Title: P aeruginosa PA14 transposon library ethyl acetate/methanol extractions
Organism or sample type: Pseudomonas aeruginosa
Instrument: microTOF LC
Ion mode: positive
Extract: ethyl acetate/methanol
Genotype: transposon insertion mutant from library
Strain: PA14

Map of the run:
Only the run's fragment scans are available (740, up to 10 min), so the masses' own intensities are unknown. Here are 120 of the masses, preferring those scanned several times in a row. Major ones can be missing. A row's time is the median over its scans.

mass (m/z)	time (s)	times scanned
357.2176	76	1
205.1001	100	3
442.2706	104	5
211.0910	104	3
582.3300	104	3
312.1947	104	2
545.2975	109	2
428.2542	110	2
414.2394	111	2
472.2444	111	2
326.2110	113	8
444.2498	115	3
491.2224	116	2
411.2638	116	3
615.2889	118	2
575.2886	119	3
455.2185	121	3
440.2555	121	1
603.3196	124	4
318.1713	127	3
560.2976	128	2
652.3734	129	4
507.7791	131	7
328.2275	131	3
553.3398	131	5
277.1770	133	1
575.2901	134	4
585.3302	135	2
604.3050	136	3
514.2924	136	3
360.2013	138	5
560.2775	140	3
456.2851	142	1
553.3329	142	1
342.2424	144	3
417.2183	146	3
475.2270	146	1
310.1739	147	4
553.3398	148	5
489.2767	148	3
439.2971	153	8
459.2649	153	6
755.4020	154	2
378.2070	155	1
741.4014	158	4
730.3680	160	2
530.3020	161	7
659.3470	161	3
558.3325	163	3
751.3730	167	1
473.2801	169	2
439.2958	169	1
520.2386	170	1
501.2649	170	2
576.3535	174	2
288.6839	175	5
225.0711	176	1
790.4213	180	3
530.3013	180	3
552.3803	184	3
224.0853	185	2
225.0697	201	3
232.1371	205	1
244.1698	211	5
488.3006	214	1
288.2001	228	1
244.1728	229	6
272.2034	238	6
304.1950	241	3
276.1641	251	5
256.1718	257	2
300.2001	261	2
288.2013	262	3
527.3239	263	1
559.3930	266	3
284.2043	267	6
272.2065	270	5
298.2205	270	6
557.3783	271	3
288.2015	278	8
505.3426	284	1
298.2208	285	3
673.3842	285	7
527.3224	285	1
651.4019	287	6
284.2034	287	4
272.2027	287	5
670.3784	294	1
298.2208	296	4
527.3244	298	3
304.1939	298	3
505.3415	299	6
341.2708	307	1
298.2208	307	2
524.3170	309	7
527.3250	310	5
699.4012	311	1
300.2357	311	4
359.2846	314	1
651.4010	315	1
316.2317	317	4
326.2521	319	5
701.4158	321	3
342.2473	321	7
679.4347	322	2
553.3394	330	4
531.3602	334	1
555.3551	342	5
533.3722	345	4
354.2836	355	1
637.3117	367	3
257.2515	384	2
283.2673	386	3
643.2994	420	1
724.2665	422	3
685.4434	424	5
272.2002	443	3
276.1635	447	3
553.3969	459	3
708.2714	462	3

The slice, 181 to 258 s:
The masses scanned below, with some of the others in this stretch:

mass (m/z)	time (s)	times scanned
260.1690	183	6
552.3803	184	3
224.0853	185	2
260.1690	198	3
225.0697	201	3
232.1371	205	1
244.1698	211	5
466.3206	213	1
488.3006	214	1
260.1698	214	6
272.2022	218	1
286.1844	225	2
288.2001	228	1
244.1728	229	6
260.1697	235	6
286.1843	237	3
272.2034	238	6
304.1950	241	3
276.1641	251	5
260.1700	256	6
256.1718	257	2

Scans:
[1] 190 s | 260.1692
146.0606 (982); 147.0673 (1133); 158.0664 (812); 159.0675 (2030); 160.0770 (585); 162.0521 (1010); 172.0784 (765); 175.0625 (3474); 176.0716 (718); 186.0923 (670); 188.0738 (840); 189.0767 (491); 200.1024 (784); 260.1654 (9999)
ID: Probably not a sample metabolite as such: calcium adduct ion, CaC15H26N+. (p = 0.70)

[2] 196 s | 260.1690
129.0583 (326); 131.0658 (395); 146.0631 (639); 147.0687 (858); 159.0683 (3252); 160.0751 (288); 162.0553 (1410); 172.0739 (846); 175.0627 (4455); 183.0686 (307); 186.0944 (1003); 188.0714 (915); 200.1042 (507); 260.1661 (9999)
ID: Probably not a sample metabolite as such: calcium adduct ion, CaC15H26N+. (p = 0.70)

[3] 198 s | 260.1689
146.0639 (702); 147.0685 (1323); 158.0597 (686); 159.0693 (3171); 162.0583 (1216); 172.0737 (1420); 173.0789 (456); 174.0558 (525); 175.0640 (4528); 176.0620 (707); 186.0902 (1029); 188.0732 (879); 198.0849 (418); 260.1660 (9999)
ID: Probably not a sample metabolite as such: calcium adduct ion, CaC15H26N+. (p = 0.70)

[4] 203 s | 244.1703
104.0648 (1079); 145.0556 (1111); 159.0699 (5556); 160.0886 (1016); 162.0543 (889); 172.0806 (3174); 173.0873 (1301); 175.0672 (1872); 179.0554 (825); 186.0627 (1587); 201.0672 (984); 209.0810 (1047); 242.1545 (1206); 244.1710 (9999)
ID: Tentative composition C16H22NO+. Some main peaks are unassigned, so the spectrum may be mixed.

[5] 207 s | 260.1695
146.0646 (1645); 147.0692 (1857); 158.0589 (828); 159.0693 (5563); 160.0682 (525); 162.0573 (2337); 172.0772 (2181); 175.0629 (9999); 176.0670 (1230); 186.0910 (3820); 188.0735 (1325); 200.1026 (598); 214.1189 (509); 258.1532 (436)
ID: Probably not a sample metabolite as such: calcium adduct ion, CaC15H26N+. (p = 0.70)

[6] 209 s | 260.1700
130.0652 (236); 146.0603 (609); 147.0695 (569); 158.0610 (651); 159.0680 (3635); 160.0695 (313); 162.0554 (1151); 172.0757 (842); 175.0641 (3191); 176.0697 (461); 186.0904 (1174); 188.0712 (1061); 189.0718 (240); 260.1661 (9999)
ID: Probably not a sample metabolite as such: calcium adduct ion, CaC15H26N+. (p = 0.82)

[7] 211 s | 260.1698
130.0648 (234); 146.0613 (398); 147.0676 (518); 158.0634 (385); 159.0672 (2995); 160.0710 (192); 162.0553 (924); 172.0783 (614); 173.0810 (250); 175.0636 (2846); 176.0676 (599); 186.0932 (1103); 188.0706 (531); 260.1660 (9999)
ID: Probably not a sample metabolite as such: calcium adduct ion, CaC15H26N+. (p = 0.82)

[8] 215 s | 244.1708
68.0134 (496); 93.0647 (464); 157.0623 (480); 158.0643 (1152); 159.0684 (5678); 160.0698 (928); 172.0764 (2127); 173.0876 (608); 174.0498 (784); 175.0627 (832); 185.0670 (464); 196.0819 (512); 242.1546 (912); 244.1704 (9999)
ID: Likely formula C16H21NO ([M+H]+, ion C16H22NO+). This scan alone may not settle the call. (p = 0.77).
Structure candidates for C16H21NO [M+H]+, most likely first:
  HHQ, CCCCCCCc1cc(=O)c2ccccc2[nH]1 (9%)
  2-(5-methylhexyl)-1H-quinolin-4-one, CC(C)CCCCc1cc(=O)c2ccccc2[nH]1 (4%)
  other (87%)
Peak formulas, by exact mass:
  244.1704: C16H22NO+ (precursor)
  172.0764: C11H10NO+
  68.0134: C3H2NO+

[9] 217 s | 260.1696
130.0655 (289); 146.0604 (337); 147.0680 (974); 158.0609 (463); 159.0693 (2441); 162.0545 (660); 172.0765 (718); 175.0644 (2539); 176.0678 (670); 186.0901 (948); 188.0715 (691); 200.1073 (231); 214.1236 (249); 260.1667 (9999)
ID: Probably not a sample metabolite as such: calcium adduct ion, CaC15H26N+. (p = 0.82)

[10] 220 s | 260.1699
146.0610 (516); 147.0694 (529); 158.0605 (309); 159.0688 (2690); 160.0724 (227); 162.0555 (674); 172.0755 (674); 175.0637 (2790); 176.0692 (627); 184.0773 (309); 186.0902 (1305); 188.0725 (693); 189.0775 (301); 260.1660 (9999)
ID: Probably not a sample metabolite as such: calcium adduct ion, CaC15H26N+. (p = 0.82)

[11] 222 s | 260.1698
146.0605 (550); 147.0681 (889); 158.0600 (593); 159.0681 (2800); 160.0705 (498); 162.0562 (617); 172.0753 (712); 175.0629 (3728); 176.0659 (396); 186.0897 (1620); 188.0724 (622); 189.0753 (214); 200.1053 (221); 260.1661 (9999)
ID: Probably not a sample metabolite as such: calcium adduct ion, CaC15H26N+. (p = 0.82)

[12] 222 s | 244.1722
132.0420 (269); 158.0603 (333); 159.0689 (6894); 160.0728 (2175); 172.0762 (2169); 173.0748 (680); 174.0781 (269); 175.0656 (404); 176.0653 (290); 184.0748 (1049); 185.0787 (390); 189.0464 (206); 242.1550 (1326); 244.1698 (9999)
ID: Tentative composition C16H22NO+. This scan alone may not settle the call. (p = 0.77).
Peak formulas, by exact mass:
  244.1698: C16H22NO+ (precursor)
  172.0762: C11H10NO+
  158.0603: C10H8NO+

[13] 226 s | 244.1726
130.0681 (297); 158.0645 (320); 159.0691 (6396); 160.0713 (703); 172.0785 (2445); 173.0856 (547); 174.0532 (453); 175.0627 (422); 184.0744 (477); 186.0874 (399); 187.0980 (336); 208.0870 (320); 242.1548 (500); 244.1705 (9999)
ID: Tentative composition C16H22NO+. This scan alone may not settle the call. (p = 0.72)

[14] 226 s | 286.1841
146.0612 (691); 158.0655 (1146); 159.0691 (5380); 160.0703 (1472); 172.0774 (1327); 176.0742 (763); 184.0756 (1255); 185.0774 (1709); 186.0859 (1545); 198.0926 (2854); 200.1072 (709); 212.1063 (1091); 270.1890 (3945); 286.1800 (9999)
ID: Likely formula C18H23NO2 ([M+H]+, ion C18H24NO2+). This scan alone may not settle the call. (p = 0.79).
Structure candidates for C18H23NO2 [M+H]+, most likely first:
  CCCCCC=CCc1c(C)c(O)c2ccccc2[n+]1[O-] (23%)
  other (77%)
Peak formulas, by exact mass:
  286.1800: C18H24NO2+ (precursor)
  212.1063: C14H14NO+
  200.1072: C13H14NO+
  198.0926: C13H12NO+
  184.0756: C12H10NO+
  172.0774: C11H10NO+
  146.0612: C9H8NO+

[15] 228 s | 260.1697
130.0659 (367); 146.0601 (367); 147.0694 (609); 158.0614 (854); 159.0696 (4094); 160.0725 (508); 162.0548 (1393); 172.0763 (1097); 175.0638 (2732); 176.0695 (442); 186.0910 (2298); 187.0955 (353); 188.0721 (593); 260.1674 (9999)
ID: Probably not a sample metabolite as such: calcium adduct ion, CaC15H26N+. (p = 0.82)

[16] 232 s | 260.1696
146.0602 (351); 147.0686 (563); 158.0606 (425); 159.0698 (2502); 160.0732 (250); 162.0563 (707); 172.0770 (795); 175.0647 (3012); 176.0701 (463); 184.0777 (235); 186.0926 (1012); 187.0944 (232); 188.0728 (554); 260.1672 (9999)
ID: Probably not a sample metabolite as such: calcium adduct ion, CaC15H26N+. (p = 0.82)

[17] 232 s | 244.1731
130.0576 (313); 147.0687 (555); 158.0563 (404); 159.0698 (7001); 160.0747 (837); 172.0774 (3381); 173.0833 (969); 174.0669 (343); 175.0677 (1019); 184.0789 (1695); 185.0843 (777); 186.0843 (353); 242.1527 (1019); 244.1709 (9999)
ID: HHQ, CCCCCCCc1cc(=O)c2ccccc2[nH]1; C16H21NO, [M+H]+. No standard was run.

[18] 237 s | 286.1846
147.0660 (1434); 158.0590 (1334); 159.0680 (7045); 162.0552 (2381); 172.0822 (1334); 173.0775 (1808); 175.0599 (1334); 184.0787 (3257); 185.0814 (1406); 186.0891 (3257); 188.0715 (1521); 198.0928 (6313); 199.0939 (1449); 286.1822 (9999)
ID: [M+H]+ of C18H23NO2; best candidate, uncertain: 1-hydroxy-2-(non-1-en-1-yl)quinolin-4-one, CCCCCCCC=Cc1cc(=O)c2ccccc2n1O. (p = 0.52). Likely class: Quinolines and derivatives.
Structure candidates for C18H23NO2 [M+H]+, most likely first:
  1-hydroxy-2-(non-1-en-1-yl)quinolin-4-one, CCCCCCCC=Cc1cc(=O)c2ccccc2n1O (52%)
  CCCCCC=CCc1c(C)c(O)c2ccccc2[n+]1[O-] (9%)
  other (39%)
Peak formulas, by exact mass:
  286.1822: C18H24NO2+ (precursor)
  198.0928: C13H12NO+
  188.0715: C11H10NO2+
  186.0891: C12H12NO+
  162.0552: C9H8NO2+
  158.0590: C10H8NO+

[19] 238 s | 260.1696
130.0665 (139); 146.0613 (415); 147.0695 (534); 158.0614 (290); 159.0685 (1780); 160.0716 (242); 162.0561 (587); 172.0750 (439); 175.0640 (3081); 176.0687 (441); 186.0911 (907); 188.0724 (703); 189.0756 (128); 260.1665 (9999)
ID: Probably not a sample metabolite as such: calcium adduct ion, CaC15H26N+. (p = 0.82)

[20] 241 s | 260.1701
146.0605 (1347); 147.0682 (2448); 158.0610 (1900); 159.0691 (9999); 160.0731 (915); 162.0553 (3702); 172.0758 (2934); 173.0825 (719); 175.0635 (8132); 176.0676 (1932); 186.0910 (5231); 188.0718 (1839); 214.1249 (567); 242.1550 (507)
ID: Probably not a sample metabolite as such: calcium adduct ion, CaC15H26N+. (p = 0.70)

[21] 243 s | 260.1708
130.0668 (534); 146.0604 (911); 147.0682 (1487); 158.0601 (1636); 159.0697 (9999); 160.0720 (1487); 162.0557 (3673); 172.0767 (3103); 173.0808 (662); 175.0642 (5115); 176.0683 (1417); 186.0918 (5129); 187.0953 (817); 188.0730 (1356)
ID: Probably not a sample metabolite as such: calcium adduct ion, CaC15H26N+. (p = 0.70)

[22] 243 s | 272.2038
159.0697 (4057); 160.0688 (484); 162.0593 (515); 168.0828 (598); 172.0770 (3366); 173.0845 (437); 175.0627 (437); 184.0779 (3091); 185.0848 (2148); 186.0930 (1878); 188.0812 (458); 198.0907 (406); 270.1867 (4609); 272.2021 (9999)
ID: Tentative composition C18H26NO+. This scan alone may not settle the call.

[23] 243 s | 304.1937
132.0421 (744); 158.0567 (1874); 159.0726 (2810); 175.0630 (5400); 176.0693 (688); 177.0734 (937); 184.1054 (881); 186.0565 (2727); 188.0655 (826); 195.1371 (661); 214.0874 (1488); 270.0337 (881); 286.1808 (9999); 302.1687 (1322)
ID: Tentative composition C18H26NO3+. This scan alone may not settle the call. (p = 0.87).
Peak formulas, by exact mass:
  286.1808: C18H24NO2+
  195.1371: C12H19O2+

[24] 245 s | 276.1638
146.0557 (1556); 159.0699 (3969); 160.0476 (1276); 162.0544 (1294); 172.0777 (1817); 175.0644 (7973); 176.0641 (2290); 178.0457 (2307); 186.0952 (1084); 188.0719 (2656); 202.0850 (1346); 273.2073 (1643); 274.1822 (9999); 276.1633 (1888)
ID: Probably not a sample metabolite as such: calcium adduct ion, CaC15H26NO+. This scan alone may not settle the call. (p = 0.71)

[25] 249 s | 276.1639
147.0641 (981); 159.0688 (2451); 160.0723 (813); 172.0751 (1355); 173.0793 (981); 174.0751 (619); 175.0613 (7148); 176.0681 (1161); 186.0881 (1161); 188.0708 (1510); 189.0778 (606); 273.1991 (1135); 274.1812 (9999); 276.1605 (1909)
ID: Likely formula C16H21NO3 ([M+H]+, ion C16H22NO3+).

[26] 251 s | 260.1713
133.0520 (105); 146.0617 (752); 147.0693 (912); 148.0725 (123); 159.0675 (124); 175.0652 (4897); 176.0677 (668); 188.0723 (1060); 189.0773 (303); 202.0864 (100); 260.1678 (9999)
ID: Probably not a sample metabolite as such: calcium adduct ion, CaC15H26N+. This scan alone may not settle the call. (p = 0.69)

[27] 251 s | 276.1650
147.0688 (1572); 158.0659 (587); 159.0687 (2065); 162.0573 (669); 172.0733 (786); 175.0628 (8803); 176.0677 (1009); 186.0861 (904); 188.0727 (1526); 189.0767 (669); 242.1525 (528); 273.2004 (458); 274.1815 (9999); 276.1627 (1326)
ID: Probably not a sample metabolite as such: calcium adduct ion, CaC15H26NO+. This scan alone may not settle the call. (p = 0.69)

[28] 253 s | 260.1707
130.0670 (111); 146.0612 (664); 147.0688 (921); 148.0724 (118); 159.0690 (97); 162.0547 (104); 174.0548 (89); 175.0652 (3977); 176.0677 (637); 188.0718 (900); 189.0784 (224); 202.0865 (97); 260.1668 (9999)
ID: Probably not a sample metabolite as such: calcium adduct ion, CaC15H26N+. This scan alone may not settle the call. (p = 0.79)

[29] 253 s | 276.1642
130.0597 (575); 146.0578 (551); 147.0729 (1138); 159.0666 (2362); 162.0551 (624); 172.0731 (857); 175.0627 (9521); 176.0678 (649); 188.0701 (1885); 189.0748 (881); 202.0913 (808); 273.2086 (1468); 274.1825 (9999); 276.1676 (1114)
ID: Probably not a sample metabolite as such: calcium adduct ion, CaC15H26NO+. This scan alone may not settle the call. (p = 0.66)

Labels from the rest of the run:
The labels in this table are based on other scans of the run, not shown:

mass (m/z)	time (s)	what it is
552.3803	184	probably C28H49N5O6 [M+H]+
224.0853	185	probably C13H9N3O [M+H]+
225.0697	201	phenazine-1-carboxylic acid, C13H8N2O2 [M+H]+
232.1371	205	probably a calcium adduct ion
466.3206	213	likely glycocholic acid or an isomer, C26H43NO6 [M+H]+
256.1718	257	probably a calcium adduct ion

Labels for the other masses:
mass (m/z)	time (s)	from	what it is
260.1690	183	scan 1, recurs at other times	probably a calcium adduct ion (perhaps background, or a peak's tail)
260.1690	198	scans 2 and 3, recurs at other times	probably a calcium adduct ion (perhaps background, or a peak's tail)
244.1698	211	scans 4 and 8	probably C16H21NO [M+H]+
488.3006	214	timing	probably [M+Na]+ of the molecule that gives 466.3206 (likely glycocholic acid or an isomer)
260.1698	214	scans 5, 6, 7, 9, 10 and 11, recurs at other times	probably a calcium adduct ion (perhaps background, or a peak's tail)
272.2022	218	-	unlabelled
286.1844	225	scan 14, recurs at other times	probably C18H23NO2 [M+H]+ (perhaps background, or a peak's tail)
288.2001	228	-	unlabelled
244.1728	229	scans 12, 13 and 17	likely HHQ, C16H21NO [M+H]+
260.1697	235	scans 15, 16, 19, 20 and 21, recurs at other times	probably a calcium adduct ion (perhaps background, or a peak's tail)
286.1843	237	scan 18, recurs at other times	tentatively 1-hydroxy-2-(non-1-en-1-yl)quinolin-4-one, C18H23NO2 [M+H]+ (perhaps background, or a peak's tail)
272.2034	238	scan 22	tentatively C18H26NO+
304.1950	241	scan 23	tentatively C18H26NO3+
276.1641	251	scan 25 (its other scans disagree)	probably C16H21NO3 [M+H]+
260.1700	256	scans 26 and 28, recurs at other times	probably a calcium adduct ion (perhaps background, or a peak's tail)

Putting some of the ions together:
- At 213 s, 2 masses probably come from one molecule, likely glycocholic acid or an isomer (C26H43NO6): 466.3206 [M+H]+ and 488.3006 [M+Na]+.